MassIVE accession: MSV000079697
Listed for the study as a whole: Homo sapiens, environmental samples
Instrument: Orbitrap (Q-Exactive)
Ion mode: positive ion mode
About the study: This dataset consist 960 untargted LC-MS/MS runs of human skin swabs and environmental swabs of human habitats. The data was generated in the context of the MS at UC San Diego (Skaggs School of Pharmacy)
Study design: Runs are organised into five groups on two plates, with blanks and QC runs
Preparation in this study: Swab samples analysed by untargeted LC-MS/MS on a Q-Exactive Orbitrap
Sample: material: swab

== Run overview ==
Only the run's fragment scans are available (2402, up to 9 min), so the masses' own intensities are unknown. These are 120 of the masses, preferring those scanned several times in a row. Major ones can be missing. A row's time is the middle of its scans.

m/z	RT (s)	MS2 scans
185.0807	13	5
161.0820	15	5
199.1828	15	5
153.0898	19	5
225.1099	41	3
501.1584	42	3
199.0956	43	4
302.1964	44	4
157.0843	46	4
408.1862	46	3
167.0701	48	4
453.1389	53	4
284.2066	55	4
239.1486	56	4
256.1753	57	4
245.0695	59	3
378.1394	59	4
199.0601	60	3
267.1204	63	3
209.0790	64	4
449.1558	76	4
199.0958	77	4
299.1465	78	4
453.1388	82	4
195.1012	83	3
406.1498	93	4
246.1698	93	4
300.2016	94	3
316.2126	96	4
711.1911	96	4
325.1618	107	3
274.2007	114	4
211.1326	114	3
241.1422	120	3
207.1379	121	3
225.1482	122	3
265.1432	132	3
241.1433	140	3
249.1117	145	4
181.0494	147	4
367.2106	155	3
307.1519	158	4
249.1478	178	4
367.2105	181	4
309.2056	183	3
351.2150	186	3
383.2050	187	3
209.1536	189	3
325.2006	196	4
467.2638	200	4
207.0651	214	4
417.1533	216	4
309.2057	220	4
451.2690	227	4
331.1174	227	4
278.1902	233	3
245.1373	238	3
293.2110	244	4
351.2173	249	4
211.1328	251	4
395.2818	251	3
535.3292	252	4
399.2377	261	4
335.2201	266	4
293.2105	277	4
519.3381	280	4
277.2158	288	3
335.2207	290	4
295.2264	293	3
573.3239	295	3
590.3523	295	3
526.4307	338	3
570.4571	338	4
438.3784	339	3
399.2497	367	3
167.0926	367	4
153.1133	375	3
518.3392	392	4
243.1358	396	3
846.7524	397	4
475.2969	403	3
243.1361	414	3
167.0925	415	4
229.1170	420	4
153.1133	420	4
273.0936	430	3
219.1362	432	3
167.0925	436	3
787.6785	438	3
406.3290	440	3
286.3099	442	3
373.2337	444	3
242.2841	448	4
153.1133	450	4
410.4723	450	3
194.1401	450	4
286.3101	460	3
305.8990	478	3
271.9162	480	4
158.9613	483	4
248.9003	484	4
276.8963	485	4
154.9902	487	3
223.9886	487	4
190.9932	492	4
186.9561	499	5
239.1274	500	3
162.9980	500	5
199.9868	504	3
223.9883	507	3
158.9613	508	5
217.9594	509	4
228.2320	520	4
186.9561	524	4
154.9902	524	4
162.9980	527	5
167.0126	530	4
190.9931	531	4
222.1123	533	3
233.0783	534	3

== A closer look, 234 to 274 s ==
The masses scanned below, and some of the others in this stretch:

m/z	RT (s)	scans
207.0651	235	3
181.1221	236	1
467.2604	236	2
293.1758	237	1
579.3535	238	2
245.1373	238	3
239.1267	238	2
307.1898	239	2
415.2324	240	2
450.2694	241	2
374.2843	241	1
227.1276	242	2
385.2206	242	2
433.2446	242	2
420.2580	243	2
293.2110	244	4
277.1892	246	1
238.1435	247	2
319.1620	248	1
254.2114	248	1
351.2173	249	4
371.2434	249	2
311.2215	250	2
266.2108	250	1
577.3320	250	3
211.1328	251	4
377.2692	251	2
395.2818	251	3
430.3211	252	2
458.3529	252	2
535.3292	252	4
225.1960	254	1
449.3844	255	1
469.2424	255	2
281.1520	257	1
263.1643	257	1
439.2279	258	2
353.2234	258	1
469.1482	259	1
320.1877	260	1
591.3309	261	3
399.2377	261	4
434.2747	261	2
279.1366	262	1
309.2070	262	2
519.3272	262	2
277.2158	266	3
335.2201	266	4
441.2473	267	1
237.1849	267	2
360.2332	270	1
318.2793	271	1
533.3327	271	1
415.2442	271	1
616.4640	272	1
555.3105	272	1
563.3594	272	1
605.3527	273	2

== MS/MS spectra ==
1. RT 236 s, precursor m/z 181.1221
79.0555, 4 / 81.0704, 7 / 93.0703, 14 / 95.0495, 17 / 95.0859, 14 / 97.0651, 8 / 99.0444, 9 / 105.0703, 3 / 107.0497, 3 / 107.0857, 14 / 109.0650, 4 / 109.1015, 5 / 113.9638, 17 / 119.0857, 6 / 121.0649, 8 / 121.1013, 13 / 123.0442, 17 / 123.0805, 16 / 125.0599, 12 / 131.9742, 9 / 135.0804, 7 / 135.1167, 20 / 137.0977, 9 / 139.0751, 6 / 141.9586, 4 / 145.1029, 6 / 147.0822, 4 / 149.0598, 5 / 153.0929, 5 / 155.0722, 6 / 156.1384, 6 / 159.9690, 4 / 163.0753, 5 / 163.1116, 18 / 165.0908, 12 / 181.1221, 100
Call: Composition C11H17O2+; not identified further. Estimated probability 1.00.
Assigned peaks: 181.1221 = C11H17O2+ precursor; 165.0908 = C10H13O2+ (CH4 lost); 163.1116 = C11H15O+ (H2O lost); 139.0751 = C8H11O2+ (C3H6 lost); 135.1167 = C10H15+ (CH2O2 lost); 125.0599 = C7H9O2+ (C4H8 lost); 123.0442 = C7H7O2+ (C4H10 lost); 121.0649 = C8H9O+ (C3H8O lost); 119.0857 = C9H11+ (C2H6O2 lost); 109.1015 = C8H13+ (C3H4O2 lost); 109.0650 = C7H9O+ (C4H8O lost); 107.0857 = C8H11+ (C3H6O2 lost); 107.0497 = C7H7O+ (C4H10O lost); 105.0703 = C8H9+ (C3H8O2 lost); 99.0444 = C5H7O2+ (C6H10 lost); 97.0651 = C6H9O+ (C5H8O lost); 95.0859 = C7H11+ (C4H6O2 lost); 95.0495 = C6H7O+ (C5H10O lost); 93.0703 = C7H9+ (C4H8O2 lost); 81.0704 = C6H9+ (C5H8O2 lost)

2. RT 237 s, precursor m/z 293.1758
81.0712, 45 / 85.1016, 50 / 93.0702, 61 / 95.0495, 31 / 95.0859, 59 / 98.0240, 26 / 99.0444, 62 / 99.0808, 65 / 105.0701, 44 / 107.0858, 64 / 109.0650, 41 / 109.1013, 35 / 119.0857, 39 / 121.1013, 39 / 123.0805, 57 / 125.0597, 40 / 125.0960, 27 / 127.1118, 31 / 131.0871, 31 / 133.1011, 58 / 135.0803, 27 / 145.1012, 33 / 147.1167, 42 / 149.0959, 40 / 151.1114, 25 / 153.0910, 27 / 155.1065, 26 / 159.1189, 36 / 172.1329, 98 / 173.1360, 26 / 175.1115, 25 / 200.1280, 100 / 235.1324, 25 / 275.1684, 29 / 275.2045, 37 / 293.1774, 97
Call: By mass alone: 155.1065 C9H15O2+, 153.0910 C9H13O2+, 151.1114 C10H15O+, 147.1167 C11H15+, 145.1012 C11H13+, 127.1118 C8H15O+, 125.0597 C7H9O2+, 119.0857 C9H11+, 109.1013 C8H13+, 109.0650 C7H9O+, 107.0858 C8H11+, 105.0701 C8H9+, 99.0808 C6H11O+, 99.0444 C5H7O2+, 95.0859 C7H11+, 95.0495 C6H7O+, 93.0702 C7H9+, 85.1016 C6H13+.

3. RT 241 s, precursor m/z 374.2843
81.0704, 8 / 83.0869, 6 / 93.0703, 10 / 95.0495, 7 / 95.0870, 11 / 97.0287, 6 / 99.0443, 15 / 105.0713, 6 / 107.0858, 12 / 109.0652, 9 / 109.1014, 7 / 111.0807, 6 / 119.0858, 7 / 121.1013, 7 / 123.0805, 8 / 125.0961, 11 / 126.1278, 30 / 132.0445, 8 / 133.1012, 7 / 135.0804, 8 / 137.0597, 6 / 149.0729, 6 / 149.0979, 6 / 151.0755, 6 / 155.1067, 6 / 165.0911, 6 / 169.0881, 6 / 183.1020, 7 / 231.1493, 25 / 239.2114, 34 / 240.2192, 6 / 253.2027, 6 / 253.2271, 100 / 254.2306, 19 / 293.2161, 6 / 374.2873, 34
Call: By mass alone: 165.0911 C10H13O2+, 155.1067 C9H15O2+, 151.0755 C9H11O2+, 137.0597 C8H9O2+, 126.1278 C8H16N+, 119.0858 C9H11+, 111.0807 C7H11O+, 109.1014 C8H13+, 109.0652 C7H9O+, 107.0858 C8H11+, 99.0443 C5H7O2+, 97.0287 C5H5O2+, 95.0495 C6H7O+, 93.0703 C7H9+, 81.0704 C6H9+.

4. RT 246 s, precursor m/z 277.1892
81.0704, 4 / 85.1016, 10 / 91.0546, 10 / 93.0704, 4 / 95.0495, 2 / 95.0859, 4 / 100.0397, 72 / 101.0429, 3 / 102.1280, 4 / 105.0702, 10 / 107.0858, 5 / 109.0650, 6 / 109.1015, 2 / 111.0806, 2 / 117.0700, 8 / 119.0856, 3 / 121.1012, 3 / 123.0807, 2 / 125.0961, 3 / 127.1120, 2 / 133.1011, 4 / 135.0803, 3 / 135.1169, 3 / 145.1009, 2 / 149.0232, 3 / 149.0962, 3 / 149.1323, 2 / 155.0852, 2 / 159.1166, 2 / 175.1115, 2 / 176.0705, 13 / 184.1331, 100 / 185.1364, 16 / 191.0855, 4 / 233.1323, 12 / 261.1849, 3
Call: By mass alone: 109.0650 C7H9O+, 100.0397 C4H6NO2+, 85.1016 C6H13+.

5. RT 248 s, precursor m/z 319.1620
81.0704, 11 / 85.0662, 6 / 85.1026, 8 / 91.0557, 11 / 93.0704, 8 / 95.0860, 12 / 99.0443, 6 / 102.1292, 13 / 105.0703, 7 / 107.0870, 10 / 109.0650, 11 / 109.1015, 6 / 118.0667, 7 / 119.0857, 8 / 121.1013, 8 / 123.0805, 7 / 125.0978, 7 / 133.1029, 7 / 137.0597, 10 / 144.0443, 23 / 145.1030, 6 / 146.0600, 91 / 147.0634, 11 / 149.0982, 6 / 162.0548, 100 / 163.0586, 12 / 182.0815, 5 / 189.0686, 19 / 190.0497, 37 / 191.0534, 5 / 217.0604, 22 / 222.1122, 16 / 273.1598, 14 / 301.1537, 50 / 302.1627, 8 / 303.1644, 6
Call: By mass alone: 137.0597 C8H9O2+, 119.0857 C9H11+, 109.1015 C8H13+, 109.0650 C7H9O+, 105.0703 C8H9+, 99.0443 C5H7O2+, 95.0860 C7H11+, 81.0704 C6H9+.

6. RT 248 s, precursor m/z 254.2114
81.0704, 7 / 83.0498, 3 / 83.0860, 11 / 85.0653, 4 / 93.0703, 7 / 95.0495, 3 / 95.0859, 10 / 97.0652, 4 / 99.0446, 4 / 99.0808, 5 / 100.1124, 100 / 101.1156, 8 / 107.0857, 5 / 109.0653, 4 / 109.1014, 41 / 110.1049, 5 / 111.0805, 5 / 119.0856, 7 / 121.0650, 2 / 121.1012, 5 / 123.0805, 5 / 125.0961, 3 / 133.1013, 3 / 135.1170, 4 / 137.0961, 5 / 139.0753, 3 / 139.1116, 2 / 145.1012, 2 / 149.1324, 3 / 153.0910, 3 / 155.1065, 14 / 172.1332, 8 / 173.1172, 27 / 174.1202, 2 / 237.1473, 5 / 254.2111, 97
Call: Composition C15H28NO2+; not identified further. Estimated probability 0.99.
Assigned peaks: 254.2111 = C15H28NO2+ precursor; 172.1332 = C9H18NO2+ (C6H10 lost); 155.1065 = C9H15O2+ (C6H13N lost); 137.0961 = C9H13O+ (C6H15NO lost); 119.0856 = C9H11+; 111.0805 = C7H11O+ (C8H17NO lost); 109.1014 = C8H13+ (C7H15NO2 lost); 107.0857 = C8H11+ (C7H17NO2 lost); 100.1124 = C6H14N+ (C9H14O2 lost); 99.0808 = C6H11O+ (C9H17NO lost); 99.0446 = C5H7O2+ (C10H21N lost); 97.0652 = C6H9O+ (C9H19NO lost); 95.0859 = C7H11+ (C8H17NO2 lost); 93.0703 = C7H9+ (C8H19NO2 lost); 83.0860 = C6H11+ (C9H17NO2 lost); 81.0704 = C6H9+ (C9H19NO2 lost)

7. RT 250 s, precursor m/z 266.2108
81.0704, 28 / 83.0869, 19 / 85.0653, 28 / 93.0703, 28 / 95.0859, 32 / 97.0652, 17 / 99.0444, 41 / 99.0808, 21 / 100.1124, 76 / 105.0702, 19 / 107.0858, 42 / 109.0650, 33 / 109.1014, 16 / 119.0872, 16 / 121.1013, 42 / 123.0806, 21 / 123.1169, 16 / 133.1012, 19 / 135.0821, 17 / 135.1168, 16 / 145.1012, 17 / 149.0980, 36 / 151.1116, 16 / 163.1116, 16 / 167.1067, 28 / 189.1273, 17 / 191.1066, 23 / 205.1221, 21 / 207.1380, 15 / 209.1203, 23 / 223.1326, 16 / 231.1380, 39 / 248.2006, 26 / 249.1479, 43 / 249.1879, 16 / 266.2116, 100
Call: Best ion formula, uncertain: C16H28NO2+. Estimated probability 0.80.
Assigned peaks: 266.2116 = C16H28NO2+ precursor; 248.2006 = C16H26NO+ (H2O lost); 207.1380 = C13H19O2+ (C3H9N lost); 189.1273 = C13H17O+; 167.1067 = C10H15O2+ (C6H13N lost); 163.1116 = C11H15O+ (C5H13NO lost); 151.1116 = C10H15O+ (C6H13NO lost); 145.1012 = C11H13+; 135.1168 = C10H15+ (C6H13NO2 lost); 123.1169 = C9H15+ (C7H13NO2 lost); 109.1014 = C8H13+ (C8H15NO2 lost); 109.0650 = C7H9O+ (C9H19NO lost); 107.0858 = C8H11+ (C8H17NO2 lost); 105.0702 = C8H9+ (C8H19NO2 lost); 100.1124 = C6H14N+ (C10H14O2 lost); 99.0808 = C6H11O+ (C10H17NO lost); 99.0444 = C5H7O2+ (C11H21N lost); 97.0652 = C6H9O+ (C10H19NO lost); 95.0859 = C7H11+ (C9H17NO2 lost); 93.0703 = C7H9+ (C9H19NO2 lost); 85.0653 = C5H9O+ (C11H19NO lost); 81.0704 = C6H9+ (C10H19NO2 lost)

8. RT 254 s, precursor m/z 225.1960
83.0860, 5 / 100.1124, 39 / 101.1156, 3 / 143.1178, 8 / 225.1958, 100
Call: Dicyclohexylurea, O=C(NC1CCCCC1)NC1CCCCC1; C13H24N2O, [M+H]+. No standard was run. Estimated probability 0.98. Likely class: Organic carbonic acids and derivatives.
Chance of each structure for C13H24N2O [M+H]+: Dicyclohexylurea, O=C(NC1CCCCC1)NC1CCCCC1 0.98; something else 0.02
Assigned peaks: 225.1958 = C13H25N2O+ precursor; 143.1178 = C7H15N2O+ (C6H10 lost); 100.1124 = C6H14N+ (C7H11NO lost); 83.0860 = C6H11+ (C7H14N2O lost)

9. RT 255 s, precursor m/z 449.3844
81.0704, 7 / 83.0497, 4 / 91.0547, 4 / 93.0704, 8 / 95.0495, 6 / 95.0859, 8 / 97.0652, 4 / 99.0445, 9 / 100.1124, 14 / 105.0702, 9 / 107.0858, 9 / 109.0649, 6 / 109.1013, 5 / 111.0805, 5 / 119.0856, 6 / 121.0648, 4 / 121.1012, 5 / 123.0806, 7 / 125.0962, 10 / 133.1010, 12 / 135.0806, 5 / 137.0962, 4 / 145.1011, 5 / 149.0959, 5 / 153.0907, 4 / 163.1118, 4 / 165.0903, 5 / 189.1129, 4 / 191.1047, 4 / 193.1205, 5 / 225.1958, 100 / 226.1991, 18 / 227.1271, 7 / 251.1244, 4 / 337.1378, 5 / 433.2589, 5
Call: Comes out with scan 8, and together they fit one molecule, C13H24N2O, as [M+H]+ there and [2M+H]+ here. The ion is then C26H49N4O2+.
Assigned peaks: 225.1958 = C13H25N2O+; 189.1129 = C10H13N4+; 165.0903 = C10H13O2+; 163.1118 = C11H15O+; 153.0907 = C9H13O2+; 145.1011 = C11H13+; 137.0962 = C9H13O+; 119.0856 = C9H11+; 111.0805 = C7H11O+; 109.1013 = C8H13+; 109.0649 = C7H9O+; 107.0858 = C8H11+; 105.0702 = C8H9+; 100.1124 = C6H14N+; 99.0445 = C5H7O2+; 97.0652 = C6H9O+; 95.0859 = C7H11+; 95.0495 = C6H7O+; 93.0704 = C7H9+; 91.0547 = C7H7+; 83.0497 = C5H7O+; 81.0704 = C6H9+

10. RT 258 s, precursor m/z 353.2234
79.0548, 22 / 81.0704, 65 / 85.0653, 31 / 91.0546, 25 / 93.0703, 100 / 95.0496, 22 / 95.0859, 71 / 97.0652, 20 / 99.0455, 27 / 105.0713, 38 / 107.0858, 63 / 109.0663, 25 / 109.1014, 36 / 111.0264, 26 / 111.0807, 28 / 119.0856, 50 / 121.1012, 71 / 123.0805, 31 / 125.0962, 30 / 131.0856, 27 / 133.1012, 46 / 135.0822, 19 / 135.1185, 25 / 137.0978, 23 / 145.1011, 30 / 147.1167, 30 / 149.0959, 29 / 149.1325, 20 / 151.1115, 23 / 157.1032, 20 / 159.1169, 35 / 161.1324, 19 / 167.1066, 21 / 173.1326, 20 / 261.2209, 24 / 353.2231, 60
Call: By mass alone: 173.1326 C13H17+, 161.1324 C12H17+, 159.1169 C12H15+, 151.1115 C10H15O+, 149.1325 C11H17+, 147.1167 C11H15+, 145.1011 C11H13+, 131.0856 C10H11+, 119.0856 C9H11+, 111.0807 C7H11O+, 109.1014 C8H13+, 107.0858 C8H11+, 97.0652 C6H9O+, 95.0859 C7H11+, 95.0496 C6H7O+, 93.0703 C7H9+, 91.0546 C7H7+, 85.0653 C5H9O+, 81.0704 C6H9+.

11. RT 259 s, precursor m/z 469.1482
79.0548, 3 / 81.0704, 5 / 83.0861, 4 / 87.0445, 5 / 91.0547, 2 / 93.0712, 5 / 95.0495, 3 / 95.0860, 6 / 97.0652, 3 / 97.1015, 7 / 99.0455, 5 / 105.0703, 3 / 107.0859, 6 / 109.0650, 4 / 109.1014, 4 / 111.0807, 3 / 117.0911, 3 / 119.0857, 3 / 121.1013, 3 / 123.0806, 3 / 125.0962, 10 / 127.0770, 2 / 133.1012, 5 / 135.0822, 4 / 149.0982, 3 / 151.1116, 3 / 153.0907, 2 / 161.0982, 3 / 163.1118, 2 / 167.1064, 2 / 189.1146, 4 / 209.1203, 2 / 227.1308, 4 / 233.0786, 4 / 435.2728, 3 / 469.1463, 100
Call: Best ion formula, uncertain: C23H26NaO9+. Estimated probability 0.67.
Assigned peaks: 469.1463 = C23H26NaO9+ precursor; 233.0786 = C11H14NaO4+; 167.1064 = C10H15O2+; 163.1118 = C11H15O+; 153.0907 = C9H13O2+; 151.1116 = C10H15O+; 119.0857 = C9H11+; 117.0911 = C6H13O2+; 111.0807 = C7H11O+; 109.1014 = C8H13+; 109.0650 = C7H9O+; 107.0859 = C8H11+; 105.0703 = C8H9+; 97.1015 = C7H13+; 97.0652 = C6H9O+; 95.0860 = C7H11+; 95.0495 = C6H7O+; 91.0547 = C7H7+; 87.0445 = C4H7O2+; 83.0861 = C6H11+; 81.0704 = C6H9+; 79.0548 = C6H7+

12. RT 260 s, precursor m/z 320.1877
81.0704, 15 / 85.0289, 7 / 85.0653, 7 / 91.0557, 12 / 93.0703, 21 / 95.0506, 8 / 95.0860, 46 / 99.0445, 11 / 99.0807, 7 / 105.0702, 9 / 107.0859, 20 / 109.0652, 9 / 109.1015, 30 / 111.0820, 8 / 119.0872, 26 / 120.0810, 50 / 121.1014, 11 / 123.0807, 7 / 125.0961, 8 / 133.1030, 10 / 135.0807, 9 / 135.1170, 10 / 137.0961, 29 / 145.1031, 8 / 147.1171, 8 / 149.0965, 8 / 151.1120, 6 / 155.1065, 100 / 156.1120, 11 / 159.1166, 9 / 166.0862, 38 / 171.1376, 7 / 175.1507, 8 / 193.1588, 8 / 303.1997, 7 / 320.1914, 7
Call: Tentative formulas, best first: C15H30NO4S+, score 0.08. By mass alone: 171.1376 C10H19O2+, 159.1166 C12H15+, 155.1065 C9H15O2+, 151.1120 C10H15O+, 147.1171 C11H15+, 137.0961 C9H13O+, 135.1170 C10H15+, 120.0810 C8H10N+, 109.1015 C8H13+, 109.0652 C7H9O+, 107.0859 C8H11+, 105.0702 C8H9+, 99.0807 C6H11O+, 99.0445 C5H7O2+, 95.0860 C7H11+, 93.0703 C7H9+, 85.0653 C5H9O+, 85.0289 C4H5O2+.

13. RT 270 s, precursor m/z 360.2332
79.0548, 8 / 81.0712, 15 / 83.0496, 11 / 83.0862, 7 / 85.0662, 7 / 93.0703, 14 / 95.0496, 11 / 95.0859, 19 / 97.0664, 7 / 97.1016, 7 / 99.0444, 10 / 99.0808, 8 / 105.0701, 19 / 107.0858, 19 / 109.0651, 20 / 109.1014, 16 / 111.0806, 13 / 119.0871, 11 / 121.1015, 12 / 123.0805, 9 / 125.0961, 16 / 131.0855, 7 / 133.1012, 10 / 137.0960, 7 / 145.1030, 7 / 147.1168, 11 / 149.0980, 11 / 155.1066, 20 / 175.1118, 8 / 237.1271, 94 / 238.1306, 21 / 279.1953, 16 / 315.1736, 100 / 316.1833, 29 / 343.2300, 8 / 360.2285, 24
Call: By mass alone: 155.1066 C9H15O2+, 147.1168 C11H15+, 137.0960 C9H13O+, 131.0855 C10H11+, 111.0806 C7H11O+, 109.1014 C8H13+, 109.0651 C7H9O+, 107.0858 C8H11+, 105.0701 C8H9+, 99.0808 C6H11O+, 99.0444 C5H7O2+, 97.1016 C7H13+, 95.0859 C7H11+, 95.0496 C6H7O+, 93.0703 C7H9+, 83.0496 C5H7O+, 79.0548 C6H7+.

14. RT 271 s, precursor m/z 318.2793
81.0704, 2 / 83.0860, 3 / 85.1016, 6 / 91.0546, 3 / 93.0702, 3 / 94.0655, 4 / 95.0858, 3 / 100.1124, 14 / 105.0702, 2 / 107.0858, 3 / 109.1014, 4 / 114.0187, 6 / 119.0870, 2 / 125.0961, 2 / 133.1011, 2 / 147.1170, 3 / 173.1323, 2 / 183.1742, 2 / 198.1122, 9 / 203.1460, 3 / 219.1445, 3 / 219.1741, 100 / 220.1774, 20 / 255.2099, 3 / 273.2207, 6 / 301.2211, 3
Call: Composition C21H36NO+; not identified further. Estimated probability 1.00.
Assigned peaks: 273.2207 = C19H29O+ (C2H7N lost); 219.1741 = C15H23O+ (C6H13N lost); 100.1124 = C6H14N+; 94.0655 = C6H8N+; 85.1016 = C6H13+

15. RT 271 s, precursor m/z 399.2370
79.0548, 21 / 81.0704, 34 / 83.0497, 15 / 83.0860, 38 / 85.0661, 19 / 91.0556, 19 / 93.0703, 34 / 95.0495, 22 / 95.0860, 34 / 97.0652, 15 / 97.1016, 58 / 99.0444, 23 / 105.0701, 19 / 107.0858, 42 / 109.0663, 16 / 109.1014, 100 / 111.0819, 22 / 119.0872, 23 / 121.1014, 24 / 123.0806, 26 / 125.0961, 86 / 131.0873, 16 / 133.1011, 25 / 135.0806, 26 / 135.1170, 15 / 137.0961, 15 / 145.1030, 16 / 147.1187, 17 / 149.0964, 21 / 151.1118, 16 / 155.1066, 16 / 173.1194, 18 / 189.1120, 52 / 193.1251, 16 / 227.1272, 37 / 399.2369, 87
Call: Best ion formula, uncertain: C21H35O7+. This scan alone may not settle the call. Estimated probability 0.72.
Assigned peaks: 399.2369 = C21H35O7+ precursor; 227.1272 = C12H19O4+ (C9H16O3 lost); 189.1120 = C9H17O4+; 155.1066 = C9H15O2+; 151.1118 = C10H15O+; 137.0961 = C9H13O+; 135.1170 = C10H15+; 109.1014 = C8H13+; 107.0858 = C8H11+; 105.0701 = C8H9+; 99.0444 = C5H7O2+; 97.1016 = C7H13+; 97.0652 = C6H9O+; 95.0860 = C7H11+; 95.0495 = C6H7O+; 93.0703 = C7H9+; 83.0860 = C6H11+; 83.0497 = C5H7O+; 81.0704 = C6H9+; 79.0548 = C6H7+

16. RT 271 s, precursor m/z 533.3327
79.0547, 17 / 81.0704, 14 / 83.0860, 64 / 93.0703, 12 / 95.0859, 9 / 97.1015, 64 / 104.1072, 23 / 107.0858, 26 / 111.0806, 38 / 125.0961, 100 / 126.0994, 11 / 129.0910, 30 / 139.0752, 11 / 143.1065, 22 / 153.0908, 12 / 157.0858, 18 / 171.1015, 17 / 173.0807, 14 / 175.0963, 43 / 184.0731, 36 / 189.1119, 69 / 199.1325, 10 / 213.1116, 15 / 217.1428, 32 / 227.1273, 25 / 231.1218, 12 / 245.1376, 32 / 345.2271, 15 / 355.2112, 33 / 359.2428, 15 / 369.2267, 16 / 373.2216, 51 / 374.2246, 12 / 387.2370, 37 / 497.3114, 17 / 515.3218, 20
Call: Tentative formulas, best first: C28H45N4O6+, score 0.23. Neutral losses: H2O to 515.3218, 2 H2O to 497.3114. By mass alone: 173.0807 C8H13O4+, 171.1015 C9H15O3+, 157.0858 C8H13O3+, 143.1065 C8H15O2+, 129.0910 C7H13O2+, 111.0806 C7H11O+, 107.0858 C8H11+, 104.1072 C5H14NO+, 97.1015 C7H13+, 95.0859 C7H11+, 93.0703 C7H9+, 83.0860 C6H11+, 81.0704 C6H9+, 79.0547 C6H7+.

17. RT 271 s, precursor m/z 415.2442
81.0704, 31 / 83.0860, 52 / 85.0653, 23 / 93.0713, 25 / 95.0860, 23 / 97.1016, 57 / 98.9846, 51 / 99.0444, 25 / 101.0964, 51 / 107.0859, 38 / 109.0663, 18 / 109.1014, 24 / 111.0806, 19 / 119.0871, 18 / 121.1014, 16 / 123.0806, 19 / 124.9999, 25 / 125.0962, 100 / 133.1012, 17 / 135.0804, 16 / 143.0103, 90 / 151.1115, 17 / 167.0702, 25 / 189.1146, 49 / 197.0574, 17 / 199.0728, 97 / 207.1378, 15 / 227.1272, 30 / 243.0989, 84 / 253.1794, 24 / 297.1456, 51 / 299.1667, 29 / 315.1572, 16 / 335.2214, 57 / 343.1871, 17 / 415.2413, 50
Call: [M+H]+ of C18H39O8P; probably bis(2-butoxyethyl) 2-(3-hydroxybutoxy)ethyl phosphate, CCCCOCCOP(=O)(OCCOCCCC)OCCOCCC(C)O or a near isomer. Estimated probability 0.78. Likely class: Organic phosphoric acids and derivatives.
Chance of each structure for C18H39O8P [M+H]+: bis(2-butoxyethyl) 2-(3-hydroxybutoxy)ethyl phosphate, CCCCOCCOP(=O)(OCCOCCCC)OCCOCCC(C)O 0.18; bis(2-butoxyethyl) 2-(4-hydroxybutoxy)ethyl phosphate, CCCCOCCOP(=O)(OCCOCCCC)OCCOCCCCO 0.11; something else 0.71
Assigned peaks: 415.2413 = C18H40O8P+ precursor; 343.1871 = C14H32O7P+ (C4H8O lost); 315.1572 = C12H28O7P+ (C6H12O lost); 297.1456 = C12H26O6P+ (C6H14O2 lost); 253.1794 = C15H25O3+; 243.0989 = C8H20O6P+ (C10H20O2 lost); 227.1272 = C12H19O4+; 207.1378 = C13H19O2+; 199.0728 = C6H16O5P+; 197.0574 = C6H14O5P+; 167.0702 = C9H11O3+; 151.1115 = C10H15O+; 143.0103 = C2H8O5P+; 124.9999 = C2H6O4P+; 111.0806 = C7H11O+; 109.1014 = C8H13+; 107.0859 = C8H11+; 101.0964 = C6H13O+; 99.0444 = C5H7O2+; 98.9846 = H4O4P+; 97.1016 = C7H13+; 95.0860 = C7H11+; 85.0653 = C5H9O+; 83.0860 = C6H11+; 81.0704 = C6H9+

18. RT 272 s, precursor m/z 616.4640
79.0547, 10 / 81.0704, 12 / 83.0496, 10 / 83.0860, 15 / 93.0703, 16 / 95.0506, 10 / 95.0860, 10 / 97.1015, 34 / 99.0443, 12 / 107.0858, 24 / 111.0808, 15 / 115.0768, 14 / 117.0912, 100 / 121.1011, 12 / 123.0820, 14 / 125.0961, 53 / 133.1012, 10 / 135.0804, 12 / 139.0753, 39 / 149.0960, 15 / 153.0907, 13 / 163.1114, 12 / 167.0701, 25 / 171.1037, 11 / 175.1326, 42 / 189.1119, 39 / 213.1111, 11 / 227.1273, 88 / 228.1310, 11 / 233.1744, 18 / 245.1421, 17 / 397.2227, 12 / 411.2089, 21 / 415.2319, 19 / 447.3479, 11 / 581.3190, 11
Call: [M+NH4]+ of C30H62O11; probably PPG (10), CC(O)COC(C)COC(C)COC(C)COC(C)COC(C)COC(C)COC(C)COC(C)COC(C)CO or a near isomer. Estimated probability 0.78. Likely class: Organooxygen compounds. This scan alone may not settle the call.
Chance of each structure for C30H62O11 [M+NH4]+: PPG (10), CC(O)COC(C)COC(C)COC(C)COC(C)COC(C)COC(C)COC(C)COC(C)COC(C)CO 0.38; CC(O)COC(C)COC(C)COC(C)COC(C)COCC(C)OCC(C)OCC(C)OCC(C)OCC(C)O 0.04; something else 0.58
Assigned peaks: 233.1744 = C12H25O4+; 227.1273 = C12H19O4+; 213.1111 = C11H17O4+; 189.1119 = C9H17O4+; 175.1326 = C9H19O3+; 171.1037 = C12H13N+•; 167.0701 = C9H11O3+; 163.1114 = C11H15O+; 153.0907 = C9H13O2+; 139.0753 = C8H11O2+; 117.0912 = C6H13O2+; 111.0808 = C7H11O+; 107.0858 = C8H11+; 99.0443 = C5H7O2+; 97.1015 = C7H13+; 95.0860 = C7H11+; 93.0703 = C7H9+; 83.0860 = C6H11+; 83.0496 = C5H7O+; 81.0704 = C6H9+; 79.0547 = C6H7+

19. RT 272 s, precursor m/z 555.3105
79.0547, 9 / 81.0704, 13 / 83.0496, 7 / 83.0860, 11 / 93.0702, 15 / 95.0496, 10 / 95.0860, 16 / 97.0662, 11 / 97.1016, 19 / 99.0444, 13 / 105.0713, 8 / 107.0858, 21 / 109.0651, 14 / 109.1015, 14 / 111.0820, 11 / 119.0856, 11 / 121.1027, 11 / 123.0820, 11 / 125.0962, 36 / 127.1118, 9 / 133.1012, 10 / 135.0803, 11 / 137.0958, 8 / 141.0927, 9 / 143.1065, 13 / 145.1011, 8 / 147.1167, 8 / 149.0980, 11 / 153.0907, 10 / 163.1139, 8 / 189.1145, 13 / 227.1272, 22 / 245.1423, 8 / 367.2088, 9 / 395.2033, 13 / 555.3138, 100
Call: By mass alone: 147.1167 C11H15+, 145.1011 C11H13+, 143.1065 C8H15O2+, 137.0958 C9H13O+, 127.1118 C8H15O+, 119.0856 C9H11+, 109.1015 C8H13+, 109.0651 C7H9O+, 107.0858 C8H11+, 99.0444 C5H7O2+, 97.1016 C7H13+, 95.0860 C7H11+, 95.0496 C6H7O+, 93.0702 C7H9+, 83.0860 C6H11+, 83.0496 C5H7O+, 81.0704 C6H9+, 79.0547 C6H7+.

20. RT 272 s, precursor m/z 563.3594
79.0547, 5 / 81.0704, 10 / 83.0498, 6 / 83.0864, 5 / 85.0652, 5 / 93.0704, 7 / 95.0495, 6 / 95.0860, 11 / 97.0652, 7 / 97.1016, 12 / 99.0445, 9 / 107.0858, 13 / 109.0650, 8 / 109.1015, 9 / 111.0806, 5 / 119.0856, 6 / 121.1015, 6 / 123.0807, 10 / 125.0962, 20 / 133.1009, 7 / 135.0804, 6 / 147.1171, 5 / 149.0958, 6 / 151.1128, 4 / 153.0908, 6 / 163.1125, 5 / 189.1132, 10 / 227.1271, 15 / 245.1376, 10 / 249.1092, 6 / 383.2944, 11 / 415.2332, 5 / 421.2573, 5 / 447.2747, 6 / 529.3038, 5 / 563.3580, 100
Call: By mass alone: 147.1171 C11H15+, 119.0856 C9H11+, 111.0806 C7H11O+, 109.1015 C8H13+, 109.0650 C7H9O+, 107.0858 C8H11+, 99.0445 C5H7O2+, 97.1016 C7H13+, 97.0652 C6H9O+, 95.0860 C7H11+, 95.0495 C6H7O+, 85.0652 C5H9O+, 79.0547 C6H7+.

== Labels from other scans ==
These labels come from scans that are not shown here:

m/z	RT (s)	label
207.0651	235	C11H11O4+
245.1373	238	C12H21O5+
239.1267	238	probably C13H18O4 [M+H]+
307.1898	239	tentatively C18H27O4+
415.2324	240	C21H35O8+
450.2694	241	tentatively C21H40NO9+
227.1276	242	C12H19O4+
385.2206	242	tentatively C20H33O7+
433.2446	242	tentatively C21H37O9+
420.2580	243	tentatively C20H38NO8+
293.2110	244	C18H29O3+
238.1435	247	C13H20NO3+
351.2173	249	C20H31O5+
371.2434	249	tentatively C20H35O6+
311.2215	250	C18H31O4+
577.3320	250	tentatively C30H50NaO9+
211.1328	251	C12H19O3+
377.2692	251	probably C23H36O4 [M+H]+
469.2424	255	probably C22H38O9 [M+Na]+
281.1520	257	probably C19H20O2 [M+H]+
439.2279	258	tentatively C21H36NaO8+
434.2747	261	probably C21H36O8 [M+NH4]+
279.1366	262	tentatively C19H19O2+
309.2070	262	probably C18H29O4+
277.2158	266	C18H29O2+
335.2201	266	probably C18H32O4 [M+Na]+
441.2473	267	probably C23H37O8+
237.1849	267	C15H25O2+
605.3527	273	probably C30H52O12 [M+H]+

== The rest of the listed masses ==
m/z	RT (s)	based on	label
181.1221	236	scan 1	C11H17O2+
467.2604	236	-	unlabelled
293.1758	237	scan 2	unlabelled
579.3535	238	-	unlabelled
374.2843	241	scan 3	unlabelled
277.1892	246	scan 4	unlabelled
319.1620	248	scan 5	unlabelled
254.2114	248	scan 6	C15H28NO2+
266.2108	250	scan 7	tentatively C16H28NO2+
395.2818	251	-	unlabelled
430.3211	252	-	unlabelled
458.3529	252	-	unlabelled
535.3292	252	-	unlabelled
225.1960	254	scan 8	Dicyclohexylurea, C13H24N2O [M+H]+, usually a lab contaminant
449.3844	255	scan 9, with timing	probably [2M+H]+ of the molecule that gives 225.1960 (Dicyclohexylurea), usually a lab contaminant
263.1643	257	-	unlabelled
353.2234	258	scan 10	unlabelled
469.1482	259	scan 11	tentatively C23H26NaO9+
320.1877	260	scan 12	unlabelled
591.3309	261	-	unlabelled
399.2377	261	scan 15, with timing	probably [M+H-H2O]+ of the molecule that gives 434.2747 (C21H36O8)
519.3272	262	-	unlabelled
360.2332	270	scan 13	unlabelled
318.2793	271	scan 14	C21H36NO+
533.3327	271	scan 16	unlabelled
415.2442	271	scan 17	likely bis(2-butoxyethyl) 2-(3-hydroxybutoxy)ethyl phosphate or an isomer, C18H39O8P [M+H]+, usually a lab contaminant
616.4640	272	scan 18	likely PPG (10) or an isomer, C30H62O11 [M+NH4]+, usually a lab contaminant
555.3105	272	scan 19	unlabelled
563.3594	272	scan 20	unlabelled

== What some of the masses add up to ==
- At 254 s, 2 masses probably come from one molecule, Dicyclohexylurea (C13H24N2O), usually a lab contaminant: 225.1960 [M+H]+ and 449.3844 [2M+H]+.
- At 261 s, 2 masses probably come from one molecule, C21H36O8: 434.2747 [M+NH4]+ and 399.2377 [M+H-H2O]+.